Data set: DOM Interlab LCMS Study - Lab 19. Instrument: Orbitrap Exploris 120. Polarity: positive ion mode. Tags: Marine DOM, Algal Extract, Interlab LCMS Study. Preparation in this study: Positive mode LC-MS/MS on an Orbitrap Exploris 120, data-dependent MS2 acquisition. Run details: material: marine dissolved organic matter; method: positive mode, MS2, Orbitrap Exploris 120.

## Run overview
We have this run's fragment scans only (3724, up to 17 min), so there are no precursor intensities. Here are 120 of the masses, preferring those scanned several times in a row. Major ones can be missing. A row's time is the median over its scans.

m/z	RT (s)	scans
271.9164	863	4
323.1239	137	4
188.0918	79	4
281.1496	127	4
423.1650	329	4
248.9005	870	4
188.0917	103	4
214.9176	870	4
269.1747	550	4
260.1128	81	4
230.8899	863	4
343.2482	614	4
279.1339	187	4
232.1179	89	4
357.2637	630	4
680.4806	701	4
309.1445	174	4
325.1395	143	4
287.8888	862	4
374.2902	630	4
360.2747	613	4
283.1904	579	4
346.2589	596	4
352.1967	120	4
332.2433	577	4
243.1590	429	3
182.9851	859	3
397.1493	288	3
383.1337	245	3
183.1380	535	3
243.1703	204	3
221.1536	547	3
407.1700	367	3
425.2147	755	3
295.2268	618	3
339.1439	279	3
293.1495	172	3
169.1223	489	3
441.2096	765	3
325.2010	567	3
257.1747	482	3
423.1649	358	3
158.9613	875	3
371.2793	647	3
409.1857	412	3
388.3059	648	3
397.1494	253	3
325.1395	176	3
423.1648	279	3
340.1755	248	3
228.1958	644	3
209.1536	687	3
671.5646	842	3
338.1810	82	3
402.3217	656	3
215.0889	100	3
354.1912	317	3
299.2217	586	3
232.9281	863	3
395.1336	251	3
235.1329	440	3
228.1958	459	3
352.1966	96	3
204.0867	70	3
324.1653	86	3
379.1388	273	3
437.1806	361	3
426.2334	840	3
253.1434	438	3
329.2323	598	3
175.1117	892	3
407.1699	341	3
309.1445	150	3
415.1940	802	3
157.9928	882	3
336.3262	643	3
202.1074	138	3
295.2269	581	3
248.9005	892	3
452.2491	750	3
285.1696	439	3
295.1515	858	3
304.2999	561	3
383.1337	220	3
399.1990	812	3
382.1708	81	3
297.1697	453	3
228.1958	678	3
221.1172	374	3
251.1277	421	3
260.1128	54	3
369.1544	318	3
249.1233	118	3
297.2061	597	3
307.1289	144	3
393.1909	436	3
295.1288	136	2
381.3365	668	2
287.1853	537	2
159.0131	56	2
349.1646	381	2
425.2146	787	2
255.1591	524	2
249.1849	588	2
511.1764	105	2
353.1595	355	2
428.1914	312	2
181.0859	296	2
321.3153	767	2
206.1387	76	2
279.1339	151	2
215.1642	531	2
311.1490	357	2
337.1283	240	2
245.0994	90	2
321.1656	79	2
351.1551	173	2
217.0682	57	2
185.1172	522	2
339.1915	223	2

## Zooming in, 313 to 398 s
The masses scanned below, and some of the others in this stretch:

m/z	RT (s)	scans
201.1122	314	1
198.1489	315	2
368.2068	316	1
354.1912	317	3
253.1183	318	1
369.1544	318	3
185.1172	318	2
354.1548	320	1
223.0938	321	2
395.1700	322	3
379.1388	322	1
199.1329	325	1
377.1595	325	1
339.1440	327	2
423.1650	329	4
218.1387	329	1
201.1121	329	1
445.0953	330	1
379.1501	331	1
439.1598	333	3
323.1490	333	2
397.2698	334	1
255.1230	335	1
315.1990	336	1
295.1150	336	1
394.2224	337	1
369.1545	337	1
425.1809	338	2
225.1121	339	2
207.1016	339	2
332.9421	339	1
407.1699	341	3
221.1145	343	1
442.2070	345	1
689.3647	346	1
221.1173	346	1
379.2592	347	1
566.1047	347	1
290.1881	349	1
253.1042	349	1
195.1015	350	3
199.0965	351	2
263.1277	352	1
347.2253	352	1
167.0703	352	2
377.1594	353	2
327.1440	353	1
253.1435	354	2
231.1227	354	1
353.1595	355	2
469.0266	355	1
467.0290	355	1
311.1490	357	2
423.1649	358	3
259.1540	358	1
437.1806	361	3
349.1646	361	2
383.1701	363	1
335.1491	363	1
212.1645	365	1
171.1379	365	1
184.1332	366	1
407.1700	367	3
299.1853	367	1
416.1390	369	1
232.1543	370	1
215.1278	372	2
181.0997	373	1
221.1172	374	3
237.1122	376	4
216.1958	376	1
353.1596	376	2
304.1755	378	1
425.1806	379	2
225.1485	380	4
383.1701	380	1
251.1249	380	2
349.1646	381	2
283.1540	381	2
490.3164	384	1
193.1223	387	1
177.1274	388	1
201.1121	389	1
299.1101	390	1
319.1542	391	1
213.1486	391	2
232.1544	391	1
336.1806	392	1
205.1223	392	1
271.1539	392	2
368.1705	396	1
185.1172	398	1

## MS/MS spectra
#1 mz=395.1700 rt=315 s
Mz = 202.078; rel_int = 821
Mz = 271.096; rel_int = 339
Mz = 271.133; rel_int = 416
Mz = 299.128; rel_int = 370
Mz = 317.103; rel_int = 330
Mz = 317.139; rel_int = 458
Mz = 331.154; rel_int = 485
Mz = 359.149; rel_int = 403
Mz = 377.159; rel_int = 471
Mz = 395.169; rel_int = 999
Likely formula C20H26O8 ([M+H]+, ion C20H27O8+).
Annotated peaks:
  271.133 C17H19O3+ (loss of C3H8O5)
  299.128 C18H19O4+
  317.103 C17H17O6+
  317.139 C18H21O5+ (loss of C2H6O3)
  331.154 C19H23O5+ (loss of CH2O2 + H2O)
  359.149 C20H23O6+ (loss of 2 H2O)
  377.159 C20H25O7+ (loss of H2O)
  395.169 C20H27O8+ (precursor)

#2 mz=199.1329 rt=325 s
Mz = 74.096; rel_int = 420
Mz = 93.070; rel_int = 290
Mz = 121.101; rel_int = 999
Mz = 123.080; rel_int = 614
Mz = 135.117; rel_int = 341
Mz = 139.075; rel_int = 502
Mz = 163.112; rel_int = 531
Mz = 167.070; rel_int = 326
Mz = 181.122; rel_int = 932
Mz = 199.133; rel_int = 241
Likely formula C11H18O3 ([M+H]+, ion C11H19O3+).
Annotated peaks:
  93.070 C7H9+ (loss of C4H10O3)
  135.117 C10H15+ (loss of CH2O2 + H2O)
  139.075 C8H11O2+ (loss of C3H8O)
  163.112 C11H15O+ (loss of 2 H2O)
  181.122 C11H17O2+ (loss of H2O)
  199.133 C11H19O3+ (precursor)

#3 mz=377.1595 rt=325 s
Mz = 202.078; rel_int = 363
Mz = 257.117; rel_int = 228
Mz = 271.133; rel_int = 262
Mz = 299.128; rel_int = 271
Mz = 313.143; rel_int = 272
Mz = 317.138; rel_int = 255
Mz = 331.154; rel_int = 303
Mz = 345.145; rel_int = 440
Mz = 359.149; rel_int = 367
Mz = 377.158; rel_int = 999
Likely formula C20H24O7 ([M+H]+, ion C20H25O7+).
Annotated peaks:
  257.117 C16H17O3+ (loss of C4H8O4)
  271.133 C17H19O3+ (loss of C3H6O4)
  299.128 C18H19O4+ (loss of C2H6O3)
  313.143 C19H21O4+ (loss of CH2O2 + H2O)
  317.138 C18H21O5+ (loss of C2H4O2)
  331.154 C19H23O5+ (loss of CH2O2)
  359.149 C20H23O6+ (loss of H2O)
  377.158 C20H25O7+ (precursor)

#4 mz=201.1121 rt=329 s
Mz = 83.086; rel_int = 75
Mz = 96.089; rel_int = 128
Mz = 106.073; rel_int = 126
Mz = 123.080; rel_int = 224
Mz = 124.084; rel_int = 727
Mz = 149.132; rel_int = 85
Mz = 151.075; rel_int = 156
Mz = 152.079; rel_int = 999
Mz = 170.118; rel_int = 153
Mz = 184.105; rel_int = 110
Ion formula C10H17O4+; adduct and structure open. A better scan would help confirm this. Much of the strong signal is not assigned to this ion.

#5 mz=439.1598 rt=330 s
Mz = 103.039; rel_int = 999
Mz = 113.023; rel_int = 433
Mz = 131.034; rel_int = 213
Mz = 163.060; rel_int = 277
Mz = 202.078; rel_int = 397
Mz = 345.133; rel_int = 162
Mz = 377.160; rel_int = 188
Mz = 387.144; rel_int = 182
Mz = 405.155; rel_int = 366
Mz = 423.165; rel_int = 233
Ion formula probably C21H27O10+.
Annotated peaks:
  103.039 C4H7O3+
  113.023 C5H5O3+
  131.034 C5H7O4+
  163.060 C6H11O5+
  345.133 C19H21O6+ (loss of C2H6O4)
  377.160 C20H25O7+ (loss of CH2O3)

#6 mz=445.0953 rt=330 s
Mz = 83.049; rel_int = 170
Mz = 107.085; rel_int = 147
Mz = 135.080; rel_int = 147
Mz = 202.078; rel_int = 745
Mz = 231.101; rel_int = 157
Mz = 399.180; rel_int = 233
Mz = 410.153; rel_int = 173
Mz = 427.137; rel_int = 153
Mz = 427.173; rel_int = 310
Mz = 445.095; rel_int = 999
Low-mass fragments fit 135.080 C9H11O+, 107.085 C8H11+, 83.049 C5H7O+. No confident formula. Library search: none.

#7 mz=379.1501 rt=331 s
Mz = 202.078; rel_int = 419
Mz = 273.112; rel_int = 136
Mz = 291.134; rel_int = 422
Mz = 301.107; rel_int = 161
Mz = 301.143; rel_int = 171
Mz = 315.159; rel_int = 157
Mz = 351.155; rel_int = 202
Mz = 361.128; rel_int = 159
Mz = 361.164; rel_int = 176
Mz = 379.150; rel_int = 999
Ion formula probably C18H23N2O7+. This spectrum alone may not be enough to confirm it.
Annotated peaks:
  273.112 C16H17O4+ (loss of C2H6N2O3)
  291.134 C15H19N2O4+ (loss of C3H4O3)
  301.107 C17H17O5+ (loss of CH6N2O2)
  351.155 C17H23N2O6+ (loss of CO)
  379.150 C18H23N2O7+ (precursor)

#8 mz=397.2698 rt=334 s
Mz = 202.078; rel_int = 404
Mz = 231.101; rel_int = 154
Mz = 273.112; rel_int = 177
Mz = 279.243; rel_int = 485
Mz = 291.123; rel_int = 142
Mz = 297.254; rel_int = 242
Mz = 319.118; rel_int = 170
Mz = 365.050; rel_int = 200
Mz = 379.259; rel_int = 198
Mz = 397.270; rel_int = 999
Ion formula C21H37N2O5+; adduct and structure open. A better scan would help confirm this.

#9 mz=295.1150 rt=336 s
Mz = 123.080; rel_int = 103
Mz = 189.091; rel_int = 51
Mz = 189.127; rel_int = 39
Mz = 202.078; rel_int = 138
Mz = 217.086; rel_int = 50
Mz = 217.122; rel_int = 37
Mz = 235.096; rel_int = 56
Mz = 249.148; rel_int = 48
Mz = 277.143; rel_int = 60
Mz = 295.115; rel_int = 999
Ion formula C13H20NaO6+; adduct and structure open. Another ion of the same compound would help confirm this.
Annotated peaks:
  189.091 C12H13O2+
  217.086 C13H13O3+
  235.096 C13H15O4+
  295.115 C13H20NaO6+ (precursor)

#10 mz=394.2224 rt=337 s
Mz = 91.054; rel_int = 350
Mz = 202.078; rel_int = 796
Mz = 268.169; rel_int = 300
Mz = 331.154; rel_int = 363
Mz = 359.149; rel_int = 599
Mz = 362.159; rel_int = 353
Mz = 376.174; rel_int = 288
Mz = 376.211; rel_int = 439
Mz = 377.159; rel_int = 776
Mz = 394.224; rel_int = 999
Ion formula probably C21H32NO6+.
Annotated peaks:
  91.054 C7H7+
  268.169 C18H22NO+
  331.154 C19H23O5+
  376.211 C21H30NO5+ (loss of H2O)
  394.224 C21H32NO6+ (precursor)

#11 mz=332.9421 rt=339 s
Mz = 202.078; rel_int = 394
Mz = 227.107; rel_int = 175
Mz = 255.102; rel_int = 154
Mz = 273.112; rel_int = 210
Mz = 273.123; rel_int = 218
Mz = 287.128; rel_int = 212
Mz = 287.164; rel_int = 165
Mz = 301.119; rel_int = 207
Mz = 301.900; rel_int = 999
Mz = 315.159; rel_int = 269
Mass differences fit CH5N to 301.900. No confident formula. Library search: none.

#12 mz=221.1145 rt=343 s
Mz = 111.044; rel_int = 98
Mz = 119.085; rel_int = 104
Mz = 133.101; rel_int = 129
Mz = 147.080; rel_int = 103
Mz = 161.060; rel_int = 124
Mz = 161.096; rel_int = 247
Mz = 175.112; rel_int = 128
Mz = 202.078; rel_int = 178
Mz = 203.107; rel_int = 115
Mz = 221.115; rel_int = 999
Likely formula C11H18O3 ([M+Na]+, ion C11H18NaO3+).
Annotated peaks:
  111.044 C6H7O2+ (loss of C5H11NaO)
  119.085 C9H11+
  133.101 C10H13+
  147.080 C10H11O+
  161.096 C11H13O+
  221.115 C11H18NaO3+ (precursor)

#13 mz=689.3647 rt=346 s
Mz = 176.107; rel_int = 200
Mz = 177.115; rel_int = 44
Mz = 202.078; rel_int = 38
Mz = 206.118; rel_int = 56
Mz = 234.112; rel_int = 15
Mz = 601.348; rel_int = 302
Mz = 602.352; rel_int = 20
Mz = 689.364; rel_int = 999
Ranked ion formulas (unconfirmed): C36H53N2O11+, score 0.23. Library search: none.

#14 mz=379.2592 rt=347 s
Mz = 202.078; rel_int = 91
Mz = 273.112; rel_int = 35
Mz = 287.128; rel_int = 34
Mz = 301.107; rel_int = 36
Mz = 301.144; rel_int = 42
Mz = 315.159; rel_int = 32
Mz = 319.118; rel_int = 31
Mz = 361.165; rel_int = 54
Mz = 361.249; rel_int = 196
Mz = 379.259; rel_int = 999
Mass differences fit H2O to 361.249. Ranked ion formulas (unconfirmed): C21H35N2O4+, score 0.66. Top candidate: [M+H]+ of C21H34N2O4. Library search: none.

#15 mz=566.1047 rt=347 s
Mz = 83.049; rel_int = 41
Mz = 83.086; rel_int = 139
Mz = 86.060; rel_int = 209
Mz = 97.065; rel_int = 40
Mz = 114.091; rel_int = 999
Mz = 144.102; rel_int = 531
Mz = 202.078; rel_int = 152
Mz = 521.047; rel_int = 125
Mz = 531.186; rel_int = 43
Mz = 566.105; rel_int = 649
Mass differences fit C2H7N to 521.047. Low-mass fragments fit 144.102 C7H14NO2+, 114.091 C6H12NO+, 86.060 C4H8NO+, 83.086 C6H11+. No confident formula. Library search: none.

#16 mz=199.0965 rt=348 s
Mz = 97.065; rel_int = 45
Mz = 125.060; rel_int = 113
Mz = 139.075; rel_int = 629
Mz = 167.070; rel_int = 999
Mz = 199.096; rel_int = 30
Likely formula C10H14O4 ([M+H]+, ion C10H15O4+).
Annotated peaks:
  97.065 C6H9O+ (loss of C4H6O3)
  125.060 C7H9O2+ (loss of C3H6O2)
  139.075 C8H11O2+ (loss of C2H4O2)
  167.070 C9H11O3+ (loss of CH4O)
  199.096 C10H15O4+ (precursor)

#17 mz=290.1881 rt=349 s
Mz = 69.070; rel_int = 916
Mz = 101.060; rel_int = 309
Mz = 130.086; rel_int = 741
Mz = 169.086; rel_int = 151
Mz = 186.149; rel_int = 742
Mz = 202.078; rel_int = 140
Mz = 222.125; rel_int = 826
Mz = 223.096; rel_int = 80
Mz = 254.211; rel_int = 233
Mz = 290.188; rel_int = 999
Mass differences fit HCl to 254.211, C5H8 to 222.125. Low-mass fragments fit 130.086 C6H12NO2+, 101.060 C5H9O2+, 69.070 C5H9+. Ranked ion formulas (unconfirmed): C14H29NO3P+, score 0.29. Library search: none.

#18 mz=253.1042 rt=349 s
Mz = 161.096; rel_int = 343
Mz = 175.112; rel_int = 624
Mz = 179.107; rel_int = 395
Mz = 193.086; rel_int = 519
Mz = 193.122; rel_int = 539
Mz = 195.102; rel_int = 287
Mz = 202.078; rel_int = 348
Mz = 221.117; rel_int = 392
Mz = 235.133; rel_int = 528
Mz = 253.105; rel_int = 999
Likely formula C11H18O5 ([M+Na]+, ion C11H18NaO5+).
Annotated peaks:
  161.096 C11H13O+
  179.107 C11H15O2+
  193.086 C11H13O3+
  195.102 C11H15O3+
  253.105 C11H18NaO5+ (precursor)

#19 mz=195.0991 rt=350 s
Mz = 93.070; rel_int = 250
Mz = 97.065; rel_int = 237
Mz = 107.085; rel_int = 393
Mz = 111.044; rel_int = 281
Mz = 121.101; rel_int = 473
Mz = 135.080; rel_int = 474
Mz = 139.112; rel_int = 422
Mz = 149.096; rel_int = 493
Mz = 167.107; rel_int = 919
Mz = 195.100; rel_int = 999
Ion formula probably C9H16NaO3+. This spectrum alone may not be enough to confirm it.
Annotated peaks:
  93.070 C7H9+
  97.065 C6H9O+ (loss of C3H7NaO2)
  107.085 C8H11+
  111.044 C6H7O2+
  135.080 C9H11O+
  195.100 C9H16NaO3+ (precursor)

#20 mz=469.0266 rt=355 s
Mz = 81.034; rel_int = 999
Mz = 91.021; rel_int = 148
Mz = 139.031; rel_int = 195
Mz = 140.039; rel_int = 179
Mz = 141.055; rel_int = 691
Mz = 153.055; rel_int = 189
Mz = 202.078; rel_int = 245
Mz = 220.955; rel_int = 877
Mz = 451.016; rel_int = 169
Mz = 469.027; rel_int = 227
Mass differences fit H2O to 451.016. Low-mass fragments fit 153.055 C8H9O3+, 141.055 C7H9O3+, 81.034 C5H5O+. No confident formula. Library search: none.

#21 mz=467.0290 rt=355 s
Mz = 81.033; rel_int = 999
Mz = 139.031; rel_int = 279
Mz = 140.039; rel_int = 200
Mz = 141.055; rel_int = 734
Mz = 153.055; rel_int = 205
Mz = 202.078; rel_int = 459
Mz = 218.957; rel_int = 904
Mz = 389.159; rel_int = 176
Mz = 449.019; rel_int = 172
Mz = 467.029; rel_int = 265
Mass differences fit H2O to 449.019. Low-mass fragments fit 153.055 C8H9O3+, 141.055 C7H9O3+, 81.033 C5H5O+. No confident formula. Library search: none.

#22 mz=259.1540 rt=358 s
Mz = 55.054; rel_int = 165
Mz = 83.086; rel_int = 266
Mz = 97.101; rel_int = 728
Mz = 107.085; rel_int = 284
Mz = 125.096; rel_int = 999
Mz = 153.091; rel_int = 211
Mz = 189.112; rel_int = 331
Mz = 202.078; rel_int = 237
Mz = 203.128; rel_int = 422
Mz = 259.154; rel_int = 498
Likely formula C13H22O5 ([M+H]+, ion C13H23O5+).
Annotated peaks:
  55.054 C4H7+
  83.086 C6H11+ (loss of C7H12O5)
  97.101 C7H13+ (loss of C6H10O5)
  107.085 C8H11+ (loss of C5H12O5)
  125.096 C8H13O+ (loss of C5H10O4)
  153.091 C9H13O2+ (loss of C4H10O3)
  189.112 C9H17O4+ (loss of C4H6O)
  203.128 C10H19O4+ (loss of C3H4O)
  259.154 C13H23O5+ (precursor)
Chance of each structure for C13H22O5 [M+H]+:
  COC(=O)CCCCCCCC(=O)OCC1CO1 (in silico), p=5%
  9-[(3-methyloxiran-2-yl)methoxy]-9-oxononanoic acid, CC1OC1COC(=O)CCCCCCCC(=O)O, p=4%
  10-(oxiran-2-ylmethoxy)-10-oxodecanoic acid, O=C(O)CCCCCCCCC(=O)OCC1CO1, p=3%
  not listed, p=88%

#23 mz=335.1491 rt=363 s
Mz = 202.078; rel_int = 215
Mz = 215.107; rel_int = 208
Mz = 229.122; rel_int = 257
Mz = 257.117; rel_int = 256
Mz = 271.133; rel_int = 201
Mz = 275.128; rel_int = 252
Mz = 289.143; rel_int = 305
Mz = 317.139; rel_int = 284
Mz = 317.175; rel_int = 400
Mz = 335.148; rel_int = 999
Ion formula C18H23O6+; adduct and structure open.
Annotated peaks:
  215.107 C14H15O2+ (loss of C4H8O4)
  229.122 C15H17O2+ (loss of C3H6O4)
  257.117 C16H17O3+ (loss of C2H6O3)
  271.133 C17H19O3+ (loss of CH2O2 + H2O)
  275.128 C16H19O4+ (loss of C2H4O2)
  289.143 C17H21O4+ (loss of CH2O2)
  317.139 C18H21O5+ (loss of H2O)
  335.148 C18H23O6+ (precursor)

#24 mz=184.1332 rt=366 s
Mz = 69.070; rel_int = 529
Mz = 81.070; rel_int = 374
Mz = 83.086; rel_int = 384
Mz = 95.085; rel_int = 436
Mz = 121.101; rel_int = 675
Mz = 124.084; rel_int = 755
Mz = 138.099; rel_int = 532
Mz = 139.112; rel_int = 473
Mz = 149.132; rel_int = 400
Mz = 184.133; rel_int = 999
Ion formula C10H18NO2+; adduct and structure open.
Annotated peaks:
  69.070 C5H9+ (loss of C5H9NO2)
  81.070 C6H9+ (loss of C4H9NO2)
  83.086 C6H11+ (loss of C4H7NO2)
  95.085 C7H11+ (loss of C3H7NO2)
  139.112 C9H15O+ (loss of CH3NO)
  184.133 C10H18NO2+ (precursor)

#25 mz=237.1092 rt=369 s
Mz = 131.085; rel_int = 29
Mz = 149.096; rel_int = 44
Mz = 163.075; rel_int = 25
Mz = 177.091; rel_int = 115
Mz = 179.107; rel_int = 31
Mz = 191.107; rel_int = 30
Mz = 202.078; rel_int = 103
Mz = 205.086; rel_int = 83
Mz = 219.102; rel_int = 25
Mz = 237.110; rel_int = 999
Likely formula C11H18O4 ([M+Na]+, ion C11H18NaO4+). Another ion of the same compound would help confirm this.
Annotated peaks:
  131.085 C10H11+
  149.096 C10H13O+
  163.075 C10H11O2+
  177.091 C11H13O2+
  179.107 C11H15O2+
  237.110 C11H18NaO4+ (precursor)

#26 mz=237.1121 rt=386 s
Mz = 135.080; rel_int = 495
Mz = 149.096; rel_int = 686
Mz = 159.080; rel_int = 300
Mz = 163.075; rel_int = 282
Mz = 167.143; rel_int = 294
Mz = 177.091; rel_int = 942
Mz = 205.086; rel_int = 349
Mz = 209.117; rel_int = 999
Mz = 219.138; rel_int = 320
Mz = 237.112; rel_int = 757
Ion formula C13H17O4+; adduct and structure open.
Annotated peaks:
  135.080 C9H11O+ (loss of C4H6O3)
  149.096 C10H13O+ (loss of C3H4O3)
  159.080 C11H11O+ (loss of C2H6O3)
  163.075 C10H11O2+ (loss of C3H6O2)
  177.091 C11H13O2+ (loss of C2H4O2)
  205.086 C12H13O3+ (loss of CH4O)
  209.117 C12H17O3+ (loss of CO)
  237.112 C13H17O4+ (precursor)

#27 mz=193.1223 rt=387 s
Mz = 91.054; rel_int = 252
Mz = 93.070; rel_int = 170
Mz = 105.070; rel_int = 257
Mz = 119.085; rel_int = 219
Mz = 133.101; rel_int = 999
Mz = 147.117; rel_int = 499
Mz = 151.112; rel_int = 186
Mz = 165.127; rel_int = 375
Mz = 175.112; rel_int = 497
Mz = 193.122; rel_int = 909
Ion formula C12H17O2+; adduct and structure open.
Annotated peaks:
  91.054 C7H7+ (loss of C5H10O2)
  93.070 C7H9+ (loss of C5H8O2)
  105.070 C8H9+ (loss of C4H8O2)
  119.085 C9H11+ (loss of C3H6O2)
  133.101 C10H13+ (loss of C2H4O2)
  147.117 C11H15+ (loss of CH2O2)
  151.112 C10H15O+ (loss of C2H2O)
  165.127 C11H17O+ (loss of CO)
  175.112 C12H15O+ (loss of H2O)
  193.122 C12H17O2+ (precursor)

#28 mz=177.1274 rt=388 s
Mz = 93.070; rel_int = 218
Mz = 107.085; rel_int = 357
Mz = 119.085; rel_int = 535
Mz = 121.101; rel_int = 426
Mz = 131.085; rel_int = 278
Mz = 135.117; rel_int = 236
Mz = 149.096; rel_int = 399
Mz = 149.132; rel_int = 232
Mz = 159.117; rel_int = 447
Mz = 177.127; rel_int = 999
Ion formula C12H17O+; adduct and structure open.
Annotated peaks:
  93.070 C7H9+ (loss of C5H8O)
  107.085 C8H11+ (loss of C4H6O)
  119.085 C9H11+ (loss of C3H6O)
  131.085 C10H11+ (loss of C2H6O)
  135.117 C10H15+ (loss of C2H2O)
  149.096 C10H13O+ (loss of C2H4)
  149.132 C11H17+ (loss of CO)
  159.117 C12H15+ (loss of H2O)
  177.127 C12H17O+ (precursor)

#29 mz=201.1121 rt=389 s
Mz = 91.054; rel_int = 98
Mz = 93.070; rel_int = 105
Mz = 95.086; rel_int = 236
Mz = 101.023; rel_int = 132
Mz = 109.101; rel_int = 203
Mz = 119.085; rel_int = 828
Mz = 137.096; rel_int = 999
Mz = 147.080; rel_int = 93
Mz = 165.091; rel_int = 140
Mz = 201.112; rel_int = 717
Ion formula C10H17O4+; adduct and structure open.
Annotated peaks:
  91.054 C7H7+
  93.070 C7H9+ (loss of C3H8O4)
  95.086 C7H11+ (loss of C3H6O4)
  101.023 C4H5O3+ (loss of C6H12O)
  109.101 C8H13+ (loss of C2H4O4)
  119.085 C9H11+
  147.080 C10H11O+ (loss of 3 H2O)
  165.091 C10H13O2+ (loss of 2 H2O)
  201.112 C10H17O4+ (precursor)

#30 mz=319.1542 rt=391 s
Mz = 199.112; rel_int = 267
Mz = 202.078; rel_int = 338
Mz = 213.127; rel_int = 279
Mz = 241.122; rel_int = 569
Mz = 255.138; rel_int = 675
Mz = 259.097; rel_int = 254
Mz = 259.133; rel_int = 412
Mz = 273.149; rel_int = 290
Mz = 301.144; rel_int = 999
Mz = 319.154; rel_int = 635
Ion formula C18H23O5+; adduct and structure open.
Annotated peaks:
  199.112 C14H15O+ (loss of C4H8O4)
  213.127 C15H17O+ (loss of C3H6O4)
  241.122 C16H17O2+ (loss of C2H6O3)
  255.138 C17H19O2+ (loss of CH2O2 + H2O)
  259.097 C15H15O4+ (loss of C3H8O)
  259.133 C16H19O3+ (loss of C2H4O2)
  273.149 C17H21O3+ (loss of CH2O2)
  301.144 C18H21O4+ (loss of H2O)
  319.154 C18H23O5+ (precursor)

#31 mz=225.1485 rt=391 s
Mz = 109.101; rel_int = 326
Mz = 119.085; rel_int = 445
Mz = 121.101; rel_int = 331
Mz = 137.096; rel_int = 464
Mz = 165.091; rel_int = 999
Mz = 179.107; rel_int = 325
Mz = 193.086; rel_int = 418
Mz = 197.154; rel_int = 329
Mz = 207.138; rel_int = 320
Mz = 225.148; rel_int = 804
Likely formula C13H20O3 ([M+H]+, ion C13H21O3+).
Annotated peaks:
  109.101 C8H13+ (loss of C5H8O3)
  119.085 C9H11+ (loss of C4H10O3)
  165.091 C10H13O2+ (loss of C3H8O)
  179.107 C11H15O2+ (loss of C2H6O)
  197.154 C12H21O2+ (loss of CO)
  207.138 C13H19O2+ (loss of H2O)
  225.148 C13H21O3+ (precursor)

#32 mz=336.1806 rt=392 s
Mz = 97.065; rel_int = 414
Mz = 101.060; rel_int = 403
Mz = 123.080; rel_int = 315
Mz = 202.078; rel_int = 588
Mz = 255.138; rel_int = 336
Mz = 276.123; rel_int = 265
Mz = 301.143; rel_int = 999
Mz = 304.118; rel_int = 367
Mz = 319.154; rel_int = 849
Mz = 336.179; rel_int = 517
Ion formula C18H26NO5+; adduct and structure open.
Annotated peaks:
  97.065 C6H9O+
  101.060 C5H9O2+
  255.138 C17H19O2+
  276.123 C15H18NO4+ (loss of C3H8O)
  301.143 C18H21O4+ (loss of H2O + NH3)
  319.154 C18H23O5+ (loss of NH3)
  336.179 C18H26NO5+ (precursor)

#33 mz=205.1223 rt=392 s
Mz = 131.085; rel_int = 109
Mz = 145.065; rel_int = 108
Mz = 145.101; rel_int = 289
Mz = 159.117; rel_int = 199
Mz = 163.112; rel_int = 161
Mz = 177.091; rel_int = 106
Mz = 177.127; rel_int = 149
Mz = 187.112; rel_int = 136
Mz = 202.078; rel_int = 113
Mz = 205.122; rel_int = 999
Ion formula C13H17O2+; adduct and structure open.
Annotated peaks:
  131.085 C10H11+ (loss of C3H6O2)
  145.065 C10H9O+ (loss of C3H8O)
  145.101 C11H13+ (loss of C2H4O2)
  159.117 C12H15+ (loss of CH2O2)
  163.112 C11H15O+ (loss of C2H2O)
  177.091 C11H13O2+ (loss of C2H4)
  177.127 C12H17O+ (loss of CO)
  187.112 C13H15O+ (loss of H2O)
  205.122 C13H17O2+ (precursor)

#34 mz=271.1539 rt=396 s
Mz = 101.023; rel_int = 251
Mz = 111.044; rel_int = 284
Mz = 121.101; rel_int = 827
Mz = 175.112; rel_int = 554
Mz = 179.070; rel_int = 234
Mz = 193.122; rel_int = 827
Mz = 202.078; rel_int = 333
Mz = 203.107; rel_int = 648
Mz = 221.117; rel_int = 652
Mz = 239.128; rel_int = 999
Likely formula C14H22O5 ([M+H]+, ion C14H23O5+).
Annotated peaks:
  101.023 C4H5O3+ (loss of C10H18O2)
  111.044 C6H7O2+ (loss of C8H16O3)
  175.112 C12H15O+
  193.122 C12H17O2+ (loss of C2H6O3)
  203.107 C13H15O2+
  221.117 C13H17O3+
  239.128 C13H19O4+ (loss of CH4O)

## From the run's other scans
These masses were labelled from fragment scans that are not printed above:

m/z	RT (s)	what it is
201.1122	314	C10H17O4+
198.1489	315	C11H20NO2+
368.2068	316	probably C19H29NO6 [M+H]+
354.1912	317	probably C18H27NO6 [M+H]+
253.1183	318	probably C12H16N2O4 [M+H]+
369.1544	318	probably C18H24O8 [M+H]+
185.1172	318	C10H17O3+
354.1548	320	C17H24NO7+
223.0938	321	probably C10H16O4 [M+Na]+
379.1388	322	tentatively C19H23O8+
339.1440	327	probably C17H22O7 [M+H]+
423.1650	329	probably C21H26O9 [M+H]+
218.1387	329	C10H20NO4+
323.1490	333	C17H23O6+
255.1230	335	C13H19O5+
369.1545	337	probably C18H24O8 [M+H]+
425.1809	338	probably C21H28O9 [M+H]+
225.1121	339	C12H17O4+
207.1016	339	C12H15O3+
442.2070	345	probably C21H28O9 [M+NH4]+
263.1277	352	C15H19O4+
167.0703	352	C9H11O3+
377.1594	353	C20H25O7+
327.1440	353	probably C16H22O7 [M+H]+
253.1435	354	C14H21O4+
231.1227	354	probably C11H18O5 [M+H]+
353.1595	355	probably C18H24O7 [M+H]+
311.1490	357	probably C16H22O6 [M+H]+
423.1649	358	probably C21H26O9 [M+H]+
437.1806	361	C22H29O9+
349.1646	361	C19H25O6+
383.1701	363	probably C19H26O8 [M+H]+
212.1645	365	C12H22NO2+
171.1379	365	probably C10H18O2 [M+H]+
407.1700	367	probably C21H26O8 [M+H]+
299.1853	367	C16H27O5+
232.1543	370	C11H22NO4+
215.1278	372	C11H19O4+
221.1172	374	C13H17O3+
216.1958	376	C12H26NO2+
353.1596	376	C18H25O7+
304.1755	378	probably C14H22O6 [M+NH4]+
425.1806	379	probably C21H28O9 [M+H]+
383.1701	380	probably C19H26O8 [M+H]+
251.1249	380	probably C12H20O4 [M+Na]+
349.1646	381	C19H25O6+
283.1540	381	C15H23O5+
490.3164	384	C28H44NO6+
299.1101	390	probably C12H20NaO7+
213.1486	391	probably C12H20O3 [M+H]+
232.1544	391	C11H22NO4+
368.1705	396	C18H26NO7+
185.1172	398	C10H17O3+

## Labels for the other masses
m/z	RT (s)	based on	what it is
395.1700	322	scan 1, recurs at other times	probably C20H26O8 [M+H]+ (perhaps background, or a peak's tail)
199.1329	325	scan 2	probably C11H18O3 [M+H]+
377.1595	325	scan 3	probably C20H24O7 [M+H]+
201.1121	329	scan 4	probably C10H17O4+ (the spectrum may be mixed)
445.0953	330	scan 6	unassigned
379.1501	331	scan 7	tentatively C18H23N2O7+
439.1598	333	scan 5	tentatively C21H27O10+
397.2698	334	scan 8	probably C21H37N2O5+
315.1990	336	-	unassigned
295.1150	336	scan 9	probably C13H20NaO6+
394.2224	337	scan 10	tentatively C21H32NO6+
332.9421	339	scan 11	unassigned
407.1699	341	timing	probably [M+H-H2O]+ of the molecule that gives 425.1809 (C21H28O9)
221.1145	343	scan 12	probably C11H18O3 [M+Na]+
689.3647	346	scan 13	unassigned
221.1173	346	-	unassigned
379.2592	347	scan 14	unassigned
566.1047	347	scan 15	unassigned
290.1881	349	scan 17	unassigned
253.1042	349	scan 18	probably C11H18O5 [M+Na]+
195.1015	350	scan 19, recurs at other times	tentatively C9H16NaO3+ (perhaps background, or a peak's tail)
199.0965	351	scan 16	probably C10H14O4 [M+H]+
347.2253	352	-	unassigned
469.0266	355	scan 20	unassigned
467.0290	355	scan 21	unassigned
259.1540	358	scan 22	probably C13H22O5 [M+H]+
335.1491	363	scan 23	C18H23O6+
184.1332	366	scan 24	C10H18NO2+
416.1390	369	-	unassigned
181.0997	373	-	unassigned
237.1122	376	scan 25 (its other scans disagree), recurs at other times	probably C11H18O4 [M+Na]+ (perhaps background, or a peak's tail)
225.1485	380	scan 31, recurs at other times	probably C13H20O3 [M+H]+ (perhaps background, or a peak's tail)
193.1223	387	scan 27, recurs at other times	C12H17O2+ (perhaps background, or a peak's tail)
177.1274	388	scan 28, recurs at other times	C12H17O+ (perhaps background, or a peak's tail)
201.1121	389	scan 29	C10H17O4+
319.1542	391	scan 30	C18H23O5+
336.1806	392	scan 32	C18H26NO5+
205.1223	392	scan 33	C13H17O2+
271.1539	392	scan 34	probably C14H22O5 [M+H]+

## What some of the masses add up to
- At 338 s, 2 masses probably come from one molecule, C21H28O9: 425.1809 [M+H]+ and 407.1699 [M+H-H2O]+.